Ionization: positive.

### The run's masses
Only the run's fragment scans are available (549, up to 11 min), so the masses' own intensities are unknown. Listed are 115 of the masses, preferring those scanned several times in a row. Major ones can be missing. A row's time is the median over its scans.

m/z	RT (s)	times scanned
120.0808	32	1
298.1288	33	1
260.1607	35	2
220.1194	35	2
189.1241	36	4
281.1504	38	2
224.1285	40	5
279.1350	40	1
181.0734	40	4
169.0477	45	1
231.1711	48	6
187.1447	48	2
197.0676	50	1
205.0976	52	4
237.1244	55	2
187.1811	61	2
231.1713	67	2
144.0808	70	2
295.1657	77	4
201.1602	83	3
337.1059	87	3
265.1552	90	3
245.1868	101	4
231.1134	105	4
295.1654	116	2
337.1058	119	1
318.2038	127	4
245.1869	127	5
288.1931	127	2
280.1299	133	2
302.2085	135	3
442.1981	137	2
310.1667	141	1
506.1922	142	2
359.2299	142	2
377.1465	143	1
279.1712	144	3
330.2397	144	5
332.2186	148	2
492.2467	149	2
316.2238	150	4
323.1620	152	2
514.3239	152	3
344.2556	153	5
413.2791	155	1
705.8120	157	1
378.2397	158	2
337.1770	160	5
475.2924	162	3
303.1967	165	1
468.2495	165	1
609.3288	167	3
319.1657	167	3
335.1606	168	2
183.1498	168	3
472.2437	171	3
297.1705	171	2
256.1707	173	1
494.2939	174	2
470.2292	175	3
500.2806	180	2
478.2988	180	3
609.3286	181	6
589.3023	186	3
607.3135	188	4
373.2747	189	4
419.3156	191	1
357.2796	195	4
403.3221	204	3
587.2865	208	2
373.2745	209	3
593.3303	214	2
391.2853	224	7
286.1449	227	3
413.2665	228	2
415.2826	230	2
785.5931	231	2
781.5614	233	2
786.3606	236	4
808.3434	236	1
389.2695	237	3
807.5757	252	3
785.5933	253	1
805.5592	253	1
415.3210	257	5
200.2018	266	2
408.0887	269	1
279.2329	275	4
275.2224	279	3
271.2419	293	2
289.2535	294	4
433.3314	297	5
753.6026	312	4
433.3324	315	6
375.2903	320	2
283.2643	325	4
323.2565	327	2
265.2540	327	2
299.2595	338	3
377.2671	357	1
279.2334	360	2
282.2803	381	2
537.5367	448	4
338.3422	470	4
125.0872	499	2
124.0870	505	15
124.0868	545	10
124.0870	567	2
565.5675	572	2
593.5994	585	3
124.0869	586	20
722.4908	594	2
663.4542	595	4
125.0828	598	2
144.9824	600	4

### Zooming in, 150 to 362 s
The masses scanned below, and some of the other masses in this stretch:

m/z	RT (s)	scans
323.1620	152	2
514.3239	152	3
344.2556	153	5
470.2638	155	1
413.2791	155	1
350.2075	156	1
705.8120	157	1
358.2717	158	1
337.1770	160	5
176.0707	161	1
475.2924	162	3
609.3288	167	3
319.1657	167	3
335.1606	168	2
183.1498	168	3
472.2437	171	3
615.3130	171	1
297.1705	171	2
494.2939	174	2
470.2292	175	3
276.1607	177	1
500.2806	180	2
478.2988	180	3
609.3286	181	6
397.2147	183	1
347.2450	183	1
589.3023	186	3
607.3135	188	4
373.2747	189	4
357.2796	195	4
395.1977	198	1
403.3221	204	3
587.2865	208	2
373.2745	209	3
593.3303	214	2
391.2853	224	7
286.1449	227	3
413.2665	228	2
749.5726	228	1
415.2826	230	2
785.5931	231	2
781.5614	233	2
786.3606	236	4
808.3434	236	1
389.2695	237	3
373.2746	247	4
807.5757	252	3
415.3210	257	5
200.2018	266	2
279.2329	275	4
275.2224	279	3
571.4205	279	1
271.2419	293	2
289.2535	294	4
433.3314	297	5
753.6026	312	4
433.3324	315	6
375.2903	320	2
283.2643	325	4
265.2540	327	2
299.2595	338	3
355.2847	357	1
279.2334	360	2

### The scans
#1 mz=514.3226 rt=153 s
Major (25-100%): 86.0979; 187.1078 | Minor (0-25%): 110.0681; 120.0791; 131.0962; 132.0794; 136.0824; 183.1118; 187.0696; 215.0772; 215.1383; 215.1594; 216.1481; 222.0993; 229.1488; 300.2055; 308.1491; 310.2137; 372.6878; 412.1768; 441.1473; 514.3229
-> Ion C24H44N5O7+, likely [M+H]+ of C24H43N5O7; structure open. A better scan would help confirm this. Confidence 0.74.

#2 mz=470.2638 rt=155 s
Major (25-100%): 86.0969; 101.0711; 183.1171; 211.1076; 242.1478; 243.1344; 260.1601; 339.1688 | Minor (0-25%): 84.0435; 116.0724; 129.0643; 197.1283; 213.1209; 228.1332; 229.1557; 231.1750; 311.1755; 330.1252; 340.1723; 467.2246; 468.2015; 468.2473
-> Ion C21H36N5O7+, likely [M+H]+ of C21H35N5O7; structure open. Confidence 0.93. Likely class: Polypeptides.
Possible structures for C21H35N5O7 [M+H]+ (probability):
CC(C)CC(NC(=O)C(CCC(N)=O)NC(=O)C(NC(=O)C1CCC(=O)N1)C(C)C)C(=O)O (in silico) (0.12)
CCC(C)C(NC(=O)C(CCC(N)=O)NC(=O)C(NC(=O)C1CCC(=O)N1)C(C)C)C(=O)O (in silico) (0.07)
something else (0.81)

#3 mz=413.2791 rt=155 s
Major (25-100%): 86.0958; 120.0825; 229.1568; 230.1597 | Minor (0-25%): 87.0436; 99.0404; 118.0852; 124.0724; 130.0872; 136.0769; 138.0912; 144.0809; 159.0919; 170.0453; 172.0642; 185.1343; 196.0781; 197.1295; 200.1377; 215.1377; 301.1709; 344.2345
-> Best ion formula, uncertain: C20H37N4O5+. A better scan would help confirm this.

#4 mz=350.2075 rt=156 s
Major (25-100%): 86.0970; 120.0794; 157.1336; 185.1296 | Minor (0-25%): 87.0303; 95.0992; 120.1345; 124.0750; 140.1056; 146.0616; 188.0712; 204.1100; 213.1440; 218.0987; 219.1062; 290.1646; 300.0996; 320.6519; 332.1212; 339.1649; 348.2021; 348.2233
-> Best ion formula, uncertain: C18H28N3O4+. A better scan would help confirm this.

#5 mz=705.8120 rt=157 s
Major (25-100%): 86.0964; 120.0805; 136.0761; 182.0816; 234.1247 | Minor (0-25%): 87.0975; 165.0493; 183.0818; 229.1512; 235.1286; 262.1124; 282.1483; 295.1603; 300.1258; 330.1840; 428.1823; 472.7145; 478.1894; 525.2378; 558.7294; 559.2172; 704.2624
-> Small ions: 136.0761 C8H10NO+, 120.0805 C8H10N+, 86.0964 C5H12N+. Commonly read as 136.0761 (tyrosine immonium), 120.0805 (phenylalanine immonium), 86.0964 (leucine or isoleucine immonium), though other structures fit.

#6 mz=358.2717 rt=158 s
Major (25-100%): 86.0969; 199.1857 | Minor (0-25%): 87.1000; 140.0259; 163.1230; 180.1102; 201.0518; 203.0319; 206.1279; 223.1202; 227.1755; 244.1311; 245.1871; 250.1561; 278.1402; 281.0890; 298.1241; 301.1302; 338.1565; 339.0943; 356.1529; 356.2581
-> Best ion formula, uncertain: C18H36N3O4+. A better scan would help confirm this. Some main peaks are unassigned, so the spectrum may be mixed.

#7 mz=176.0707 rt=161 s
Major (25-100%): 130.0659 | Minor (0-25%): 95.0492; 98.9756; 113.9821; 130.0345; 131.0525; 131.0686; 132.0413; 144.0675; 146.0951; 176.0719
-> Ion C10H10NO2+, likely [M+H]+ of C10H9NO2; structure open. Confidence 0.99.
Possible structures for C10H9NO2 [M+H]+ (probability):
Indole-3-acetic acid, O=C(O)Cc1c[nH]c2ccccc12 (0.15)
something else (0.85)

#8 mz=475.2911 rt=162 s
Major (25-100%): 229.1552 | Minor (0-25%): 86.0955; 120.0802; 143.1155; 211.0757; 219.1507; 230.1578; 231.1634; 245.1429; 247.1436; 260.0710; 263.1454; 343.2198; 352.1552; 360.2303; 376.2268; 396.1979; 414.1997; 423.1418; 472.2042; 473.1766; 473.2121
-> Ion C25H39N4O5+, likely [M+H]+ of C25H38N4O5; structure open. Confidence 0.94.
Possible structures for C25H38N4O5 [M+H]+ (probability):
CCC(C)C(NC(=O)C1CCCN1C(=O)C(Cc1ccccc1)NC(=O)C(N)C(C)C)C(=O)O (in silico) (0.12)
CC(C)CC(NC(=O)C1CCCN1C(=O)C(Cc1ccccc1)NC(=O)C(N)C(C)C)C(=O)O (in silico) (0.05)
something else (0.83)

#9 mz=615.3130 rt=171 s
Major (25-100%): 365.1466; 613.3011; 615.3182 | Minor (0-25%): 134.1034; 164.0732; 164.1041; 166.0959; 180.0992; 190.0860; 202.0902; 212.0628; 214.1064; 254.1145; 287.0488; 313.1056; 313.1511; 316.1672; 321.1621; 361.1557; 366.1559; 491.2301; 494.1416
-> Best ion formula, uncertain: C33H44N4NaO6+. Another ion of the same compound would help confirm this. Confidence 0.70.

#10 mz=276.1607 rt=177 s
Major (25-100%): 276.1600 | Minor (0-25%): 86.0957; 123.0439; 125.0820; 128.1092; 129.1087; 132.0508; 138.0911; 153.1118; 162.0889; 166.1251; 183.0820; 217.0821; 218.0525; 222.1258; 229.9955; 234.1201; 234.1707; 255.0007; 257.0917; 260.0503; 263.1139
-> Ion C16H22NO3+, likely [M+H]+ of C16H21NO3; structure open. Confidence 0.81.

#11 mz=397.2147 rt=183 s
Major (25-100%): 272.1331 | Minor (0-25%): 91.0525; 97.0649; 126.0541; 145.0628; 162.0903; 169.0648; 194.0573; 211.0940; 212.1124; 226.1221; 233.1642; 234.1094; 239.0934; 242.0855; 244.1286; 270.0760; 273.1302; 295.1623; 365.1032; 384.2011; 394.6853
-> Best ion formula, uncertain: C23H29N2O4+. A better scan would help confirm this. Some main peaks are unassigned, so the spectrum may be mixed.

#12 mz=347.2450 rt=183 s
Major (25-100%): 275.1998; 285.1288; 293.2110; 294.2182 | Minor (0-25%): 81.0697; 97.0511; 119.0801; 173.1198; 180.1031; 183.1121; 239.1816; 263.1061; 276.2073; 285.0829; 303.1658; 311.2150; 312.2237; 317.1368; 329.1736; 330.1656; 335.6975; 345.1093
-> Ion C18H35O6+, likely [M+H]+ of C18H34O6; structure open. A better scan would help confirm this. Confidence 0.83.
Possible structures for C18H34O6 [M+H]+ (probability):
Phloionic acid, O=C(O)CCCCCCCC(O)C(O)CCCCCCCC(=O)O (0.35)
something else (0.65)

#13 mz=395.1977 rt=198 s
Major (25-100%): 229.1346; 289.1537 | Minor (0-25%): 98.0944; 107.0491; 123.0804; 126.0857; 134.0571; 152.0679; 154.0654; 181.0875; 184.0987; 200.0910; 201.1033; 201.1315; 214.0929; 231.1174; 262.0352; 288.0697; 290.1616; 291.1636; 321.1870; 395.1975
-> Best ion formula, uncertain: C23H27N2O4+. Confidence 0.67.

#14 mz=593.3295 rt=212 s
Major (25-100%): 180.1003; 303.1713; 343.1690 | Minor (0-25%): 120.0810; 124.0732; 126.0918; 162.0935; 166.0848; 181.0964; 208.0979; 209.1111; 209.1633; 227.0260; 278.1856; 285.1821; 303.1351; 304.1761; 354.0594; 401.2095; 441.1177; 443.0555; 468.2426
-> Best ion formula, uncertain: C33H45N4O6+. A better scan would help confirm this. Confidence 0.57.
Possible structures for C33H44N4O6 [M+H]+ (probability):
Urobilinogen, CCC1=C(C)C(Cc2[nH]c(Cc3[nH]c(CC4NC(=O)C(C)=C4CC)c(C)c3CCC(=O)O)c(CCC(=O)O)c2C)NC1=O (0.29)
CCC1=C(C)C(Cc2[nH]c(Cc3[nH]c(CC4NC(=O)C(CC)=C4C)c(C)c3CCC(=O)O)c(CCC(=O)O)c2C)NC1=O (0.03)
something else (0.68)

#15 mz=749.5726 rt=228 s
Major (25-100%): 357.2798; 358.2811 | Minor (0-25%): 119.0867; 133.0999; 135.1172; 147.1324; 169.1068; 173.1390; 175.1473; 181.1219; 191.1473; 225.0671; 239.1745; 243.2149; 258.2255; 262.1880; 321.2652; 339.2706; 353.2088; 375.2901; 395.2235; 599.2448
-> Composition C48H77O6+; not identified further. Confidence 0.97. Likely class: Steroids and steroid derivatives.

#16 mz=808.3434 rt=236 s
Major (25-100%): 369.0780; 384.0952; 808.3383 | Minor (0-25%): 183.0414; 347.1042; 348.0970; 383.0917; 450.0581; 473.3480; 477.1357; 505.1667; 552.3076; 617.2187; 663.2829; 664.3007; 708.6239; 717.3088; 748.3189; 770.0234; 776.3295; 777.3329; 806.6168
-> Tentatively Rifaximin, COC1C=COC2(C)Oc3c(C)c(O)c4c(O)c(c5c(nc6cc(C)ccn65)c4c3C2=O)NC(=O)C(C)=CC=CC(C)C(O)C(C)C(O)C(C)C(OC(C)=O)C1C (C43H51N3O11, [M+Na]+). Confidence 0.58. Likely class: Macrolactams.
Possible structures for C43H51N3O11 [M+Na]+ (probability):
Rifaximin, COC1C=COC2(C)Oc3c(C)c(O)c4c(O)c(c5c(nc6cc(C)ccn65)c4c3C2=O)NC(=O)C(C)=CC=CC(C)C(O)C(C)C(O)C(C)C(OC(C)=O)C1C (0.58)
COC(=O)C1C(C)C(OC)C=COC2(C)Oc3c(C)c(O)c4c(O)c(c5c(nc6cc(C)ccn65)c4c3C2=O)NC(=O)C(C)=CC=CC(C)C(O)C(C)C(O)C1C (0.06)
COC1C=COC2(C)Oc3c(C)c(O)c4c(O)c(c5c(nc6cc(C)ccn65)c4c3C2=O)NC(=O)C(C)=CC=CC(C)C(O)C(C)C(O)CC(C)(OC(C)=O)C1C (0.04)
something else (0.32)

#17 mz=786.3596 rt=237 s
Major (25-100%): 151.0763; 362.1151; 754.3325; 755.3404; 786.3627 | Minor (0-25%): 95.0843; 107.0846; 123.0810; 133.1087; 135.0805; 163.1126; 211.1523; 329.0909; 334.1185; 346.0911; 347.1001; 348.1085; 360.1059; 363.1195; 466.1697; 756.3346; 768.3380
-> Elutes with scan 16, and the two masses fit one molecule, C43H51N3O11, as [M+Na]+ there and [M+H]+ here. [M+H]+ of C43H51N3O11: Rifaximin, COC1C=COC2(C)Oc3c(C)c(O)c4c(O)c(c5c(nc6cc(C)ccn65)c4c3C2=O)NC(=O)C(C)=CC=CC(C)C(O)C(C)C(O)C(C)C(OC(C)=O)C1C, or an isomer much like it. Confidence 0.90.
Possible structures for C43H51N3O11 [M+H]+ (probability):
Rifaximin, COC1C=COC2(C)Oc3c(C)c(O)c4c(O)c(c5c(nc6cc(C)ccn65)c4c3C2=O)NC(=O)C(C)=CC=CC(C)C(O)C(C)C(O)C(C)C(OC(C)=O)C1C (0.50)
COC1C=COC2(C)Oc3c(C)c(O)c4c(c3C2=O)C(N)=C(Nc2ccccc2)C(=NC(=O)C(C)=CC=CC(C)C(O)C(C)C(O)C(C)C(OC(C)=O)C1C)C4=O (0.13)
CCc1ccn2c(c1)nc1c3c4c5cc(O)c3c(O)c(c12)NC(=O)C(C)=CC=CC(C)C(O)C(C)C(O)C(C)C(OC(C)=O)C(C)C(OC)C=COC(C)(O5)C4=O (0.05)
something else (0.32)

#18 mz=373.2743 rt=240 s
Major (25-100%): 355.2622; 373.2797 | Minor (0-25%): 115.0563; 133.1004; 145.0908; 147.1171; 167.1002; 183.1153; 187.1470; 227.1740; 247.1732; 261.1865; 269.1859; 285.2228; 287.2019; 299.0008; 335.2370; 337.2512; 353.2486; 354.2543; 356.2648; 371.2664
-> Composition C24H37O3+; not identified further. Confidence 0.99.

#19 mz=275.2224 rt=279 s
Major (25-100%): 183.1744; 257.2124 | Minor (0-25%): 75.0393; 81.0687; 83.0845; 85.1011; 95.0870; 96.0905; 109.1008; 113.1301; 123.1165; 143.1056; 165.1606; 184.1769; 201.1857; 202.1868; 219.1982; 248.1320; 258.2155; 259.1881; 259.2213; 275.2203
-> [M+H]+ of MG 12:0, C15H30O4. Confidence 0.92.

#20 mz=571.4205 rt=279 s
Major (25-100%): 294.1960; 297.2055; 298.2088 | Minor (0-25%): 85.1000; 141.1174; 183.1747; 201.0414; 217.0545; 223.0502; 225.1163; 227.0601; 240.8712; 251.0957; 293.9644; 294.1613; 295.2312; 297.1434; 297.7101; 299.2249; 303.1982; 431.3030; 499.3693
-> Comes out with scan 19, and together they fit one molecule, C15H30O4, as [M+H]+ there and [2M+Na]+ here. That would make the ion C30H60NaO8+.

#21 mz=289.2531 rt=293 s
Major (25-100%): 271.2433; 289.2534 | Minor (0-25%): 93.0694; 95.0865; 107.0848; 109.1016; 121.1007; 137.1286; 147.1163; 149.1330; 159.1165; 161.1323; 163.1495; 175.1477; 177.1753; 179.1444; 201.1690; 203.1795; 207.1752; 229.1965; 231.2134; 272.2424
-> Composition C20H33O+; not identified further. Confidence 1.00.

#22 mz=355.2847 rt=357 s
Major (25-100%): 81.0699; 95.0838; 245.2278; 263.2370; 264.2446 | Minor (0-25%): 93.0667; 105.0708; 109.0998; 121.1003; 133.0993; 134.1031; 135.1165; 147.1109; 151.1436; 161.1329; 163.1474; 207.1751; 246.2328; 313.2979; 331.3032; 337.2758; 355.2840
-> C21H38O4, [M+H]+: MG 18:2 or an isomer (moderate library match). Belongs to monoacylglycerol.

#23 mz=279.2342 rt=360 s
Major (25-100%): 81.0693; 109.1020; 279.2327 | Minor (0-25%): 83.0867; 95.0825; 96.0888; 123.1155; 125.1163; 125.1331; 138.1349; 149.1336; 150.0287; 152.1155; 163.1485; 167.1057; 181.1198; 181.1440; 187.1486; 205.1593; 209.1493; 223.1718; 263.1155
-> Composition C18H31O2+; not identified further. A better scan would help confirm this.

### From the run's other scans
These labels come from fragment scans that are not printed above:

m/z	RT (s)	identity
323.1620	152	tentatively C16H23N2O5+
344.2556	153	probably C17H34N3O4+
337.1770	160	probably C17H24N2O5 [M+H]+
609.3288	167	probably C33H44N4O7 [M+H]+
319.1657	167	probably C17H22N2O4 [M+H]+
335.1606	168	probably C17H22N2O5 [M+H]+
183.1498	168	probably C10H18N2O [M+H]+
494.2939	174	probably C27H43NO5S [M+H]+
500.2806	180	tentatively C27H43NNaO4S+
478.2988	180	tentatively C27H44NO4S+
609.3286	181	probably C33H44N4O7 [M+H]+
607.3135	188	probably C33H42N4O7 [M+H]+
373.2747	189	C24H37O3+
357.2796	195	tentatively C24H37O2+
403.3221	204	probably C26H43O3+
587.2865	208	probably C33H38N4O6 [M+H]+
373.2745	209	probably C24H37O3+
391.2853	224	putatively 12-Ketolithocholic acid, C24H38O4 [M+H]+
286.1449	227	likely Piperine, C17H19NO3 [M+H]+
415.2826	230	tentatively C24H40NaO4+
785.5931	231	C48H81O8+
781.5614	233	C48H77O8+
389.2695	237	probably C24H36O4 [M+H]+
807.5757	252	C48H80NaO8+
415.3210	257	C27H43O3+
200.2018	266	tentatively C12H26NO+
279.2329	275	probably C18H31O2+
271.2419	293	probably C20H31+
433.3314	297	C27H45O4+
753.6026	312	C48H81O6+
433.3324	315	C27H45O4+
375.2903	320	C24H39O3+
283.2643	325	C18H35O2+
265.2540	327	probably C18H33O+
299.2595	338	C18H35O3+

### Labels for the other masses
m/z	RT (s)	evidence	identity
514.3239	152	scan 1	probably C24H43N5O7 [M+H]+
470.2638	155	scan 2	probably C21H35N5O7 [M+H]+
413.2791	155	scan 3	tentatively C20H37N4O5+
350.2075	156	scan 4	tentatively C18H28N3O4+
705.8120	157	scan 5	unlabelled
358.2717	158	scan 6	tentatively C18H36N3O4+ (the spectrum may be mixed)
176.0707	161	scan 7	probably C10H9NO2 [M+H]+
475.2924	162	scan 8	probably C25H38N4O5 [M+H]+
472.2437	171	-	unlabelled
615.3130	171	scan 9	tentatively C33H44N4NaO6+
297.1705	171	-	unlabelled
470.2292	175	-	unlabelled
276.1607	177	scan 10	probably C16H21NO3 [M+H]+
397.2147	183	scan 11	tentatively C23H29N2O4+ (the spectrum may be mixed)
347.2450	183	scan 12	probably C18H34O6 [M+H]+
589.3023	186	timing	probably [M+H-H2O]+ of the molecule that gives 607.3135 (C33H42N4O7)
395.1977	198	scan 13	tentatively C23H27N2O4+
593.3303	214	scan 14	tentatively C33H45N4O6+
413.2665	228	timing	probably [M+Na]+ of the molecule that gives 391.2853 (putatively 12-Ketolithocholic acid)
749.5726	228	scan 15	C48H77O6+
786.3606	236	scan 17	Rifaximin or an isomer, C43H51N3O11 [M+H]+
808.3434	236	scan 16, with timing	probably [M+Na]+ of the molecule that gives 786.3606 (Rifaximin or an isomer)
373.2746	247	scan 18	C24H37O3+
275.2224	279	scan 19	MG 12:0, C15H30O4 [M+H]+
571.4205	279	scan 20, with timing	probably [2M+Na]+ of the molecule that gives 275.2224 (MG 12:0)
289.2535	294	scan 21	C20H33O+
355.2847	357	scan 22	tentatively MG 18:2 or an isomer, C21H38O4 [M+H]+
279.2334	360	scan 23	probably C18H31O2+

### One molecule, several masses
- At 188 s, 2 masses probably come from one molecule, C33H42N4O7: 607.3135 [M+H]+ and 589.3023 [M+H-H2O]+.
- At 224 s, 2 masses probably come from one molecule, putatively 12-Ketolithocholic acid (C24H38O4): 391.2853 [M+H]+ and 413.2665 [M+Na]+.
- At 236 s, 2 masses probably come from one molecule, Rifaximin or an isomer (C43H51N3O11): 786.3606 [M+H]+ and 808.3434 [M+Na]+.
- At 279 s, 2 masses probably come from one molecule, MG 12:0 (C15H30O4): 275.2224 [M+H]+ and 571.4205 [2M+Na]+.